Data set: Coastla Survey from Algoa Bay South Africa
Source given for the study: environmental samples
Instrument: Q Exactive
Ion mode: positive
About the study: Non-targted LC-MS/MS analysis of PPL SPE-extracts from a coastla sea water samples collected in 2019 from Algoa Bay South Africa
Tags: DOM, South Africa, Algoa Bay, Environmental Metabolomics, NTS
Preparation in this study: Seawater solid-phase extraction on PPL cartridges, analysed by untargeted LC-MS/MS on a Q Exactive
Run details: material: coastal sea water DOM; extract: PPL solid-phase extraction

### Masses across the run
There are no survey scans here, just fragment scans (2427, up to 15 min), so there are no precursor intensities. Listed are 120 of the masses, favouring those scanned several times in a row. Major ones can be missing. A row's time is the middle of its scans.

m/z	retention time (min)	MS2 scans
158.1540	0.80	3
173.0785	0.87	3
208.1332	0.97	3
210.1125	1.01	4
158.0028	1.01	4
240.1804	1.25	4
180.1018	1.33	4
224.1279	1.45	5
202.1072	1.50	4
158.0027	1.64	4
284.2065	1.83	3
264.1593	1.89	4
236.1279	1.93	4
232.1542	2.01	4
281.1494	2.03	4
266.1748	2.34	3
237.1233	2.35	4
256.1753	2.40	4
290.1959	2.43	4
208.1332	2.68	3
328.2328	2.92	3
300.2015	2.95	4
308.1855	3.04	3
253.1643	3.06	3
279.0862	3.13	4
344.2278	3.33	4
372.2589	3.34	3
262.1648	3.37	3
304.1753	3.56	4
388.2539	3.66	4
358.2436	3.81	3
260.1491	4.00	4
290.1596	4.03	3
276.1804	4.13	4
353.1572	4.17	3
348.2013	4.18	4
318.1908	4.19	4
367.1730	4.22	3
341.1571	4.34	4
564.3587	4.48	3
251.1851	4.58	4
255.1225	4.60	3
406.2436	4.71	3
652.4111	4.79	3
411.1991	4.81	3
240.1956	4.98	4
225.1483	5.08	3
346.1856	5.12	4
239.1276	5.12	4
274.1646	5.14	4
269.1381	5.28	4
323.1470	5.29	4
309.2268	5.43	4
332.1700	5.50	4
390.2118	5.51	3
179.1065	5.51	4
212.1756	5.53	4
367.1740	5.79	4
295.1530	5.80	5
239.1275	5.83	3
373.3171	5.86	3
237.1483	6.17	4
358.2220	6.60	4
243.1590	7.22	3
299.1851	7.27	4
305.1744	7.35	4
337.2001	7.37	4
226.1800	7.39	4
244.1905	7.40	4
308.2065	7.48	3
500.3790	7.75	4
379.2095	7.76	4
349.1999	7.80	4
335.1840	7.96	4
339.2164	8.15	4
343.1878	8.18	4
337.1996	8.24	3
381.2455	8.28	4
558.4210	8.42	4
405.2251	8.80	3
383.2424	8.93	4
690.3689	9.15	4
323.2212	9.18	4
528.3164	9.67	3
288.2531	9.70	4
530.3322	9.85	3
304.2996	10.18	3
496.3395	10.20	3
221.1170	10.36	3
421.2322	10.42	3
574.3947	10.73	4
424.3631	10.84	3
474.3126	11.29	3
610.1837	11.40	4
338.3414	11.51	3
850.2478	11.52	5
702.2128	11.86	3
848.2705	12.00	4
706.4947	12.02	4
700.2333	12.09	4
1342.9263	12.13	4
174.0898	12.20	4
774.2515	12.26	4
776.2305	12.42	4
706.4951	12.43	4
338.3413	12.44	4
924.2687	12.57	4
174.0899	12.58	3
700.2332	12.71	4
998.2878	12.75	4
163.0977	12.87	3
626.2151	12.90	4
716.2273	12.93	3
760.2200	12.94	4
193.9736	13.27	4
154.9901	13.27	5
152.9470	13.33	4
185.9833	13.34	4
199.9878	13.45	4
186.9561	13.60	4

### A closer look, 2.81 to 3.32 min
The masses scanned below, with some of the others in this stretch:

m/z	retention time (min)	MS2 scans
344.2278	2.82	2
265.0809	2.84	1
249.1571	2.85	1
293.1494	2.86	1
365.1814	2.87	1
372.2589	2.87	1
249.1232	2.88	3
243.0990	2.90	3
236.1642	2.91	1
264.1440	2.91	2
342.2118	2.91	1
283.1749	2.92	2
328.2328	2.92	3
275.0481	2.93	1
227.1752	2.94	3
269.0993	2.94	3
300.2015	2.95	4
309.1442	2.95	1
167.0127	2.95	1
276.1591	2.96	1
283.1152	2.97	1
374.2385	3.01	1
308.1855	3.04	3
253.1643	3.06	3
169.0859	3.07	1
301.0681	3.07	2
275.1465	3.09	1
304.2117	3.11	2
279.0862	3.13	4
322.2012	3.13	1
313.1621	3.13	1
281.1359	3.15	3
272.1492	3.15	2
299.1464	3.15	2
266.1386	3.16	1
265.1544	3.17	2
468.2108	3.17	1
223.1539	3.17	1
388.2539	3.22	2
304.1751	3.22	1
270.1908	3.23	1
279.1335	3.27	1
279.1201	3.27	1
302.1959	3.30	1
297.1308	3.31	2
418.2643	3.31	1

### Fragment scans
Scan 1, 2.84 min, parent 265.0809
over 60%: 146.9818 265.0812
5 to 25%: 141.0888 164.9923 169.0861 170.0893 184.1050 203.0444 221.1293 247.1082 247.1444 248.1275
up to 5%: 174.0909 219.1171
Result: [M+Na]+ of C8H19O6P; a weak lead is 2-butoxyethyl 2-hydroxyethyl hydrogen phosphate, CCCCOCCOP(=O)(O)OCCO or something close to it. Confidence 0.50.
Candidates for C8H19O6P [M+Na]+, with the chance of each:
2-butoxyethyl 2-hydroxyethyl hydrogen phosphate, CCCCOCCOP(=O)(O)OCCO (0.28)
something else (0.72)
Fragment ions:
265.0812 C8H19NaO6P+ precursor
203.0444 C6H13NaO4P+ (loss of C2H6O2)
164.9923 C2H7NaO5P+ (loss of C6H12O)
146.9818 C2H5NaO4P+ (loss of C6H14O2)
141.0888 C6H14NaO2+ (loss of C2H5O4P)

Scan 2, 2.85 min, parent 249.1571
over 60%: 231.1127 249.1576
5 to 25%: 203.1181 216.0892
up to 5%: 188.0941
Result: Composition C12H22N2NaO2+; not identified further. Another ion of the same compound would help confirm this.

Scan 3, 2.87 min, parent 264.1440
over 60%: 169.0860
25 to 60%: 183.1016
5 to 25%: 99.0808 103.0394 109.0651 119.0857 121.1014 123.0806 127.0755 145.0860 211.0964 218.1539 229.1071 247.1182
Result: Composition C11H22NO6+; not identified further. Confidence 0.99.
Fragment ions:
247.1182 C11H19O6+ (loss of NH3)
229.1071 C11H17O5+ (loss of H2O + NH3)
211.0964 C11H15O4+ (loss of 2 H2O + NH3)
183.1016 C10H15O3+
169.0860 C9H13O3+
145.0860 C7H13O3+ (loss of C4H9NO3)
127.0755 C7H11O2+ (loss of C4H11NO4)
119.0857 C9H11+
109.0651 C7H9O+
103.0394 C4H7O3+ (loss of C7H15NO3)
99.0808 C6H11O+ (loss of C5H11NO5)

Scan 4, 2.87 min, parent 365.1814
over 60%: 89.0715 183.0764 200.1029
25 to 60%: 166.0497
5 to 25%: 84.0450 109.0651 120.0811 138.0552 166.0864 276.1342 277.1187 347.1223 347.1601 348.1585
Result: [M+H]+ of C17H24N4O5; probably Ala-Gln-Phe, CC(N)C(=O)NC(CCC(N)=O)C(=O)NC(Cc1ccccc1)C(=O)O or a near isomer. Confidence 0.71.
Fragment ions:
277.1187 C14H17N2O4+ (loss of C3H8N2O)
276.1342 C14H18N3O3+ (loss of C3H7NO2)
200.1029 C8H14N3O3+ (loss of C9H11NO2)
183.0764 C8H11N2O3+ (loss of C9H14N2O2)
166.0864 C9H12NO2+ (loss of C8H13N3O3)
166.0497 C8H8NO3+ (loss of C9H17N3O2)
138.0552 C7H8NO2+
120.0811 C8H10N+
109.0651 C7H9O+
89.0715 C3H9N2O+
84.0450 C4H6NO+

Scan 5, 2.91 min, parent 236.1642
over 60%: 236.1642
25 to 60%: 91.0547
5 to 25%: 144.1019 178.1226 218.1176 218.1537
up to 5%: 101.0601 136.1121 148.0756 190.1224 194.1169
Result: Ion C14H22NO2+, likely [M+H]+ of C14H21NO2; structure open. Confidence 0.70.
Candidates for C14H21NO2 [M+H]+, with the chance of each:
5-(1-phenylpropan-2-ylamino)pentanoic acid, CC(Cc1ccccc1)NCCCCC(=O)O (0.15)
3-methyl-2-(1-phenylpropan-2-ylamino)butanoic acid, CC(Cc1ccccc1)NC(C(=O)O)C(C)C (0.04)
something else (0.81)
Fragment ions:
236.1642 C14H22NO2+ precursor
218.1537 C14H20NO+ (loss of H2O)
190.1224 C12H16NO+ (loss of C2H6O)
178.1226 C11H16NO+ (loss of C3H6O)
148.0756 C9H10NO+ (loss of C5H12O)
144.1019 C7H14NO2+ (loss of C7H8)
136.1121 C9H14N+ (loss of C5H8O2)
101.0601 C5H9O2+ (loss of C9H13N)
91.0547 C7H7+ (loss of C7H15NO2)

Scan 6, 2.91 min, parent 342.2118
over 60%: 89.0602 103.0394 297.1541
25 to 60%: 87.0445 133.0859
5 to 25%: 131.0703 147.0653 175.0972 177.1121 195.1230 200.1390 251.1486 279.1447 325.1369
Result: Ion C14H32NO8+, likely [M+NH4]+ of C14H28O8; structure open. Confidence 0.94.
Fragment ions:
279.1447 C12H23O7+
251.1486 C11H23O6+ (loss of C3H9NO2)
195.1230 C8H19O5+ (loss of C6H13NO3)
177.1121 C8H17O4+ (loss of C6H15NO4)
175.0972 C8H15O4+
147.0653 C6H11O4+
133.0859 C6H13O3+
131.0703 C6H11O3+
103.0394 C4H7O3+
89.0602 C4H9O2+
87.0445 C4H7O2+

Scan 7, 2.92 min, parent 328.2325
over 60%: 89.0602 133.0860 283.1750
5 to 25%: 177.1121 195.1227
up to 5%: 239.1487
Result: [M+NH4]+ of C14H30O7; best candidate, uncertain: CCOCCOCCOCCOCCOCCOCCO. Confidence 0.63. Likely class: Organooxygen compounds.
Candidates for C14H30O7 [M+NH4]+, with the chance of each:
CCOCCOCCOCCOCCOCCOCCO (0.63)
something else (0.37)
Fragment ions:
283.1750 C12H27O7+ (loss of C2H7N)
239.1487 C10H23O6+ (loss of C4H11NO)
195.1227 C8H19O5+ (loss of C6H15NO2)
177.1121 C8H17O4+
133.0860 C6H13O3+
89.0602 C4H9O2+

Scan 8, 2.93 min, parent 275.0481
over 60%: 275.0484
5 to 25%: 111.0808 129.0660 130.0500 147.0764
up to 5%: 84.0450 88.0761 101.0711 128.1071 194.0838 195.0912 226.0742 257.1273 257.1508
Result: Composition C13H11N2O3S+; not identified further.

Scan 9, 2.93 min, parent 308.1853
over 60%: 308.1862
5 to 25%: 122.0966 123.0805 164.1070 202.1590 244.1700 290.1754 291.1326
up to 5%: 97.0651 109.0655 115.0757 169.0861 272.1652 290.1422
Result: Ion C17H26NO4+, likely [M+H]+ of C17H25NO4; structure open. Confidence 0.91.
Fragment ions:
308.1862 C17H26NO4+ precursor
290.1754 C17H24NO3+ (loss of H2O)
272.1652 C17H22NO2+ (loss of 2 H2O)
244.1700 C16H22NO+ (loss of CH2O2 + H2O)
202.1590 C14H20N+ (loss of C3H6O4)
169.0861 C9H13O3+ (loss of C8H13NO)
164.1070 C10H14NO+ (loss of C7H12O3)
122.0966 C8H12N+ (loss of C9H14O4)
115.0757 C6H11O2+ (loss of C11H15NO2)
109.0655 C7H9O+ (loss of C10H17NO3)
97.0651 C6H9O+

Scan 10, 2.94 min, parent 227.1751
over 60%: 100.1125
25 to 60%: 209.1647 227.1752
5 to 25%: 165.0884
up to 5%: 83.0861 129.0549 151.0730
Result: Composition C12H23N2O2+; not identified further. Confidence 1.00.
Fragment ions:
227.1752 C12H23N2O2+ precursor
209.1647 C12H21N2O+ (loss of H2O)
100.1125 C6H14N+ (loss of C6H9NO2)
83.0861 C6H11+ (loss of C6H12N2O2)

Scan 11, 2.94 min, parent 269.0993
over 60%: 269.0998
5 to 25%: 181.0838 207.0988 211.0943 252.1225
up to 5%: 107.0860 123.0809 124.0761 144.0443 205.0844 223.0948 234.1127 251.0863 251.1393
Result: Ion C11H18NaO6+, likely [M+Na]+ of C11H18O6; structure open. Another ion of the same compound would help confirm this. Confidence 0.92.
Fragment ions:
269.0998 C11H18NaO6+ precursor
223.0948 C10H16NaO4+ (loss of CH2O2)
211.0943 C9H16NaO4+ (loss of C2H2O2)
207.0988 C10H16NaO3+ (loss of CH2O3)
205.0844 C10H14NaO3+ (loss of CH2O2 + H2O)
181.0838 C8H14NaO3+ (loss of C3H4O3)
107.0860 C8H11+ (loss of C3H7NaO6)

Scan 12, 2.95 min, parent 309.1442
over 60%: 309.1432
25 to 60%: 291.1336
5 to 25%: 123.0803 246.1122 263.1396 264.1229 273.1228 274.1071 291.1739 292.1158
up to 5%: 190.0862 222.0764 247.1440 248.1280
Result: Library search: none. Formula: undetermined. Precursor loses H2O to 291.1336, 2 H2O to 273.1228, CH3NO to 264.1229, CH2O2 to 263.1396.

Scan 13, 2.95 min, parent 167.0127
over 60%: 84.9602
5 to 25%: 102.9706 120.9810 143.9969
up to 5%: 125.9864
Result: Likely inorganic or metal-containing ion. Confidence 0.80.

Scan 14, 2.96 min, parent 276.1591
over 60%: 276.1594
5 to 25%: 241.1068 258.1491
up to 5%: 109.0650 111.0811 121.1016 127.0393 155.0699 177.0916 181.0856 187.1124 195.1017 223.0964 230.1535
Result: Composition C16H22NO3+; not identified further. Confidence 0.97.
Fragment ions:
276.1594 C16H22NO3+ precursor
258.1491 C16H20NO2+ (loss of H2O)
230.1535 C15H20NO+ (loss of CH2O2)
195.1017 C11H15O3+ (loss of C5H7N)
187.1124 C13H15O+ (loss of C3H7NO2)
181.0856 C10H13O3+ (loss of C6H9N)
177.0916 C11H13O2+ (loss of C5H9NO)
155.0699 C8H11O3+ (loss of C8H11N)
127.0393 C6H7O3+ (loss of C10H15N)
111.0811 C7H11O+ (loss of C9H11NO2)
109.0650 C7H9O+ (loss of C9H13NO2)

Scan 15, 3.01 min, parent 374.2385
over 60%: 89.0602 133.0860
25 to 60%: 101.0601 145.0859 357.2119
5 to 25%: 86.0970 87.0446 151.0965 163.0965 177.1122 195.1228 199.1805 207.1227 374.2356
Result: Ion C15H36NO9+, likely [M+NH4]+ of C15H32O9; structure open. Confidence 0.98. Likely class: Glycerolipids.
Candidates for C15H32O9 [M+NH4]+, with the chance of each:
1,3-bis[2-[2-(2-hydroxyethoxy)ethoxy]ethoxy]propan-2-ol, OCCOCCOCCOCC(O)COCCOCCOCCO (0.10)
OCCOCCOCCOCCOCC(O)COCCOCCO (in silico) (0.05)
something else (0.85)
Fragment ions:
374.2356 C15H36NO9+ precursor
357.2119 C15H33O9+ (loss of NH3)
195.1228 C8H19O5+ (loss of C7H17NO4)
177.1122 C8H17O4+
163.0965 C7H15O4+
151.0965 C6H15O4+
145.0859 C7H13O3+
133.0860 C6H13O3+
101.0601 C5H9O2+
89.0602 C4H9O2+
87.0446 C4H7O2+

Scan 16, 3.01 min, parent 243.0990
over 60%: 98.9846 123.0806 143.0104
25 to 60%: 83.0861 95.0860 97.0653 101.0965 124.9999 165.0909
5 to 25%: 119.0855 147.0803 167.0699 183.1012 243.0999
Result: Appears at about the same time as scan 1, and the two masses fit one molecule, C8H19O6P, as [M+Na]+ there and [M+H]+ here. So this ion is probably C8H20O6P+.
Candidates for C8H19O6P [M+H]+, with the chance of each:
2-butoxyethyl 2-hydroxyethyl hydrogen phosphate, CCCCOCCOP(=O)(O)OCCO (0.43)
something else (0.57)
Fragment ions:
243.0999 C8H20O6P+ precursor
143.0104 C2H8O5P+ (loss of C6H12O)
124.9999 C2H6O4P+ (loss of C6H14O2)
101.0965 C6H13O+ (loss of C2H7O5P)
98.9846 H4O4P+ (loss of C8H16O2)
97.0653 C6H9O+
95.0860 C7H11+
83.0861 C6H11+

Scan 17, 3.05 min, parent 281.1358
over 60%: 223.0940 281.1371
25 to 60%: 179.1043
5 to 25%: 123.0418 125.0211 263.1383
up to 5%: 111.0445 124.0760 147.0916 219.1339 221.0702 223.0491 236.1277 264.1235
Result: Ion C13H22NaO5+, likely [M+Na]+ of C13H22O5; structure open. Confidence 0.81.
Fragment ions:
281.1371 C13H22NaO5+ precursor
223.0940 C10H16NaO4+ (loss of C3H6O)
179.1043 C9H16NaO2+ (loss of C4H6O3)
125.0211 C4H6NaO3+ (loss of C9H16O2)
123.0418 C5H8NaO2+ (loss of C8H14O3)

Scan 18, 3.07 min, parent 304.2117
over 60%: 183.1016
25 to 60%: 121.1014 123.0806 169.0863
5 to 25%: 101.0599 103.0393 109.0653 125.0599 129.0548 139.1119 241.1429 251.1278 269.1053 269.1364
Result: Best ion formula, uncertain: C15H30NO5+.

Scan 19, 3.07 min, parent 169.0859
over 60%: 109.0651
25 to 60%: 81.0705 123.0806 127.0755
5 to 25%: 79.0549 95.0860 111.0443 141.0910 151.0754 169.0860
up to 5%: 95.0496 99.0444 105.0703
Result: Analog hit: 3-hydroxy-4,6-nonadienoic acid | CCC=CC=CC(O)CC(=O)O | [M+H-H2O]+ | delta +15.9949 | +O. Ion formula C9H13O3+. The scaffold is a hypothesis.
Fragment ions:
169.0860 C9H13O3+ precursor
151.0754 C9H11O2+ (loss of H2O)
127.0755 C7H11O2+ (loss of C2H2O)
111.0443 C6H7O2+ (loss of C3H6O)
109.0651 C7H9O+ (loss of C2H4O2)
105.0703 C8H9+ (loss of CH2O2 + H2O)
99.0444 C5H7O2+ (loss of C4H6O)
95.0496 C6H7O+ (loss of C3H6O2)
81.0705 C6H9+ (loss of C3H4O3)
79.0549 C6H7+ (loss of C3H6O3)

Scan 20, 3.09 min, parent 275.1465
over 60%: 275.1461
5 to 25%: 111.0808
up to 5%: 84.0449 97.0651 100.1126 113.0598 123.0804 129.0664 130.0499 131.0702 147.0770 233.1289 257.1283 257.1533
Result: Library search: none. Formula: undetermined. By mass alone: 129.0664 C5H9N2O2+, 111.0808 C7H11O+, 100.1126 C6H14N+, 97.0651 C6H9O+, 84.0449 C4H6NO+. Possible markers: 84.0449 (glutamate or glutamine fragment).

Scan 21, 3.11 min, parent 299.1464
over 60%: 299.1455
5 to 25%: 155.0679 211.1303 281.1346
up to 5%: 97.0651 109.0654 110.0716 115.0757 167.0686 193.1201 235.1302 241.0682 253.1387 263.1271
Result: Best ion formula, uncertain: C13H24NaO6+. Confidence 0.61.
Fragment ions:
299.1455 C13H24NaO6+ precursor
241.0682 C9H14NaO6+ (loss of C4H10)
235.1302 C12H20NaO3+ (loss of CH2O2 + H2O)
211.1303 C10H20NaO3+ (loss of C3H4O3)
193.1201 C10H18NaO2+ (loss of C3H6O4)
167.0686 C7H12NaO3+ (loss of C6H12O3)
155.0679 C6H12NaO3+ (loss of C7H12O3)
115.0757 C6H11O2+ (loss of C7H13NaO4)
109.0654 C7H9O+
97.0651 C6H9O+

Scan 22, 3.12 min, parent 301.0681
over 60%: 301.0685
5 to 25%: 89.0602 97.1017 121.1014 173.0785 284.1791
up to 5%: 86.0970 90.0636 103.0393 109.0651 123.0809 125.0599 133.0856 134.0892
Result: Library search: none. Formula: undetermined. By mass alone: 125.0599 C7H9O2+, 109.0651 C7H9O+, 103.0393 C4H7O3+, 97.1017 C7H13+, 89.0602 C4H9O2+, 86.0970 C5H12N+. Possible markers: 89.0602 (polyethylene glycol unit), 86.0970 (leucine or isoleucine immonium).

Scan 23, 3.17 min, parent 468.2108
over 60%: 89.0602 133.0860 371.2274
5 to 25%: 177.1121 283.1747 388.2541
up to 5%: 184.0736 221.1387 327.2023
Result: [M+NH4]+ of C16H34O12S; best candidate, uncertain: O=S(=O)(O)OCCOCCOCCOCCOCCOCCOCCOCCO. Confidence 0.66. Likely class: Organic sulfuric acids and derivatives.
Candidates for C16H34O12S [M+NH4]+, with the chance of each:
O=S(=O)(O)OCCOCCOCCOCCOCCOCCOCCOCCO (0.66)
something else (0.34)
Fragment ions:
371.2274 C16H35O9+ (loss of H3NO3S)
177.1121 C8H17O4+
133.0860 C6H13O3+
89.0602 C4H9O2+

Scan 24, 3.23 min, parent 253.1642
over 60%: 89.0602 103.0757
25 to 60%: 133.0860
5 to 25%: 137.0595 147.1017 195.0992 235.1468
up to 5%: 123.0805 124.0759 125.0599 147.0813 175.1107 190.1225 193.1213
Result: Likely 2,5,8,11,14-Pentaoxahexadecan-16-ol, COCCOCCOCCOCCOCCO (C11H24O6, [M+H]+). Confidence 0.80. Likely class: Organooxygen compounds.
Candidates for C11H24O6 [M+H]+, with the chance of each:
2,5,8,11,14-Pentaoxahexadecan-16-ol, COCCOCCOCCOCCOCCO (0.80)
something else (0.20)
Fragment ions:
147.1017 C7H15O3+ (loss of C4H10O3)
137.0595 C8H9O2+
133.0860 C6H13O3+ (loss of C5H12O3)
103.0757 C5H11O2+ (loss of C6H14O4)
89.0602 C4H9O2+ (loss of C7H16O4)

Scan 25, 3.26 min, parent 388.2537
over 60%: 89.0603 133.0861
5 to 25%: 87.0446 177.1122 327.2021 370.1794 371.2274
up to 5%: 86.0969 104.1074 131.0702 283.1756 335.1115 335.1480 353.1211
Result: Likely Octaethylene glycol, OCCOCCOCCOCCOCCOCCOCCOCCO (C16H34O9, [M+NH4]+). Confidence 0.87. Likely class: Organooxygen compounds.
Candidates for C16H34O9 [M+NH4]+, with the chance of each:
Octaethylene glycol, OCCOCCOCCOCCOCCOCCOCCOCCO (0.87)
something else (0.13)
Fragment ions:
371.2274 C16H35O9+ (loss of NH3)
327.2021 C14H31O8+ (loss of C2H7NO)
177.1122 C8H17O4+
133.0861 C6H13O3+
89.0603 C4H9O2+
87.0446 C4H7O2+

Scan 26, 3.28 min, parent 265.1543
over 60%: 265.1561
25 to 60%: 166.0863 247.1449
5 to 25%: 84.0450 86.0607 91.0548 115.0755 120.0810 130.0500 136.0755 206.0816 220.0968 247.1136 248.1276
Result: Composition C14H21N2O3+; not identified further. Confidence 0.99.
Fragment ions:
265.1561 C14H21N2O3+ precursor
247.1449 C14H19N2O2+ (loss of H2O)
220.0968 C12H14NO3+ (loss of C2H7N)
206.0816 C11H12NO3+ (loss of C3H9N)
166.0863 C9H12NO2+ (loss of C5H9NO)
136.0755 C8H10NO+ (loss of C6H11NO2)
130.0500 C5H8NO3+ (loss of C9H13N)
120.0810 C8H10N+ (loss of C6H11NO3)
115.0755 C6H11O2+ (loss of C8H10N2O)
91.0548 C7H7+ (loss of C7H14N2O3)
86.0607 C4H8NO+ (loss of C10H13NO2)
84.0450 C4H6NO+ (loss of C10H15NO2)

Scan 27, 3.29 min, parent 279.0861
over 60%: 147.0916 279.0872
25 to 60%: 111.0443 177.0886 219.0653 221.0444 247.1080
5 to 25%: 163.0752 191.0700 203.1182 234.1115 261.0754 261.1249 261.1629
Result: Best ion formula, uncertain: C14H15O6+.

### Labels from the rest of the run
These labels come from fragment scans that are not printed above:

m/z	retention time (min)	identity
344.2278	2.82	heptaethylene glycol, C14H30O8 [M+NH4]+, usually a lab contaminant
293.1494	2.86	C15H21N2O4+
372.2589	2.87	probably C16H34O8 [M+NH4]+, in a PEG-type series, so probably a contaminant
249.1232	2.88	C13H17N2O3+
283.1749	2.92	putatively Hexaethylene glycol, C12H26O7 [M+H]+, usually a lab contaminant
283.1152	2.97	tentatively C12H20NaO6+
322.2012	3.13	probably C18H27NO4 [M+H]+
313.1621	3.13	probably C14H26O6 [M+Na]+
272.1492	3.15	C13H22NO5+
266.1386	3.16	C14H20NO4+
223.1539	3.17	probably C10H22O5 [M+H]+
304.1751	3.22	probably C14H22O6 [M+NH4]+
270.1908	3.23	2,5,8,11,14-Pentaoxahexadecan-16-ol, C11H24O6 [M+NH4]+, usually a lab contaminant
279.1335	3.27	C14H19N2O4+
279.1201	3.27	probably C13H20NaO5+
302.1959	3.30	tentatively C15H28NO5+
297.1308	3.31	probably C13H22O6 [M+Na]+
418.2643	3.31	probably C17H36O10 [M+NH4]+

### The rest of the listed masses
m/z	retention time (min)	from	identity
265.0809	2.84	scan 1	tentatively 2-butoxyethyl 2-hydroxyethyl hydrogen phosphate or an isomer, C8H19O6P [M+Na]+, usually a lab contaminant
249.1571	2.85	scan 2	probably C12H22N2NaO2+
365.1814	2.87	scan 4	likely Ala-Gln-Phe or an isomer, C17H24N4O5 [M+H]+
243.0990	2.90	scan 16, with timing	probably [M+H]+ of the molecule that gives 265.0809 (C8H19O6P), usually a lab contaminant
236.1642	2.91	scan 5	probably C14H21NO2 [M+H]+
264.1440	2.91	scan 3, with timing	probably [M+NH4]+ of the molecule that gives 269.0993 (C11H18O6)
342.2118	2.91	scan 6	probably C14H28O8 [M+NH4]+
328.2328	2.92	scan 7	tentatively CCOCCOCCOCCOCCOCCOCCO, C14H30O7 [M+NH4]+, usually a lab contaminant
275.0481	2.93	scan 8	probably C13H11N2O3S+
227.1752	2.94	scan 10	C12H23N2O2+
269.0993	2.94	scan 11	probably C11H18O6 [M+Na]+
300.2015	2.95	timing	probably [M+NH4]+ of the molecule that gives 283.1749 (putatively Hexaethylene glycol), usually a lab contaminant
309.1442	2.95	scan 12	unassigned
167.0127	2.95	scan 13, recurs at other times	probably an inorganic or metal-containing ion (perhaps background, or a peak's tail)
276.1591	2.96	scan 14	C16H22NO3+
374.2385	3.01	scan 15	probably C15H32O9 [M+NH4]+
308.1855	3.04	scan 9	probably C17H25NO4 [M+H]+
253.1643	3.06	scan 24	likely 2,5,8,11,14-Pentaoxahexadecan-16-ol, C11H24O6 [M+H]+, usually a lab contaminant
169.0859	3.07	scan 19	C9H13O3+
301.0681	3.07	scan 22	unassigned
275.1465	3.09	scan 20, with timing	probably [M+Na]+ of the molecule that gives 253.1643 (likely 2,5,8,11,14-Pentaoxahexadecan-16-ol), usually a lab contaminant
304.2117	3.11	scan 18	tentatively C15H30NO5+
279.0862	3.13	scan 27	tentatively C14H15O6+
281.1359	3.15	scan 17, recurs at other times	probably C13H22O5 [M+Na]+ (perhaps background, or a peak's tail)
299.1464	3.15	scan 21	tentatively C13H24NaO6+
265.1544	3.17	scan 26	C14H21N2O3+
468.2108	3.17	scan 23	tentatively O=S(=O)(O)OCCOCCOCCOCCOCCOCCOCCOCCO, C16H34O12S [M+NH4]+, usually a lab contaminant
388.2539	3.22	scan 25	likely Octaethylene glycol, C16H34O9 [M+NH4]+, usually a lab contaminant

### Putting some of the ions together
- At 2.84 min, 2 masses probably come from one molecule, tentatively 2-butoxyethyl 2-hydroxyethyl hydrogen phosphate or an isomer (C8H19O6P), usually a lab contaminant: 265.0809 [M+Na]+ and 243.0990 [M+H]+.
- At 2.92 min, 2 masses probably come from one molecule, putatively Hexaethylene glycol (C12H26O7), usually a lab contaminant: 283.1749 [M+H]+ and 300.2015 [M+NH4]+.
- At 2.94 min, 2 masses probably come from one molecule, C11H18O6: 269.0993 [M+Na]+ and 264.1440 [M+NH4]+.
- At 3.06 min, 2 masses probably come from one molecule, likely 2,5,8,11,14-Pentaoxahexadecan-16-ol (C11H24O6), usually a lab contaminant: 253.1643 [M+H]+ and 275.1465 [M+Na]+.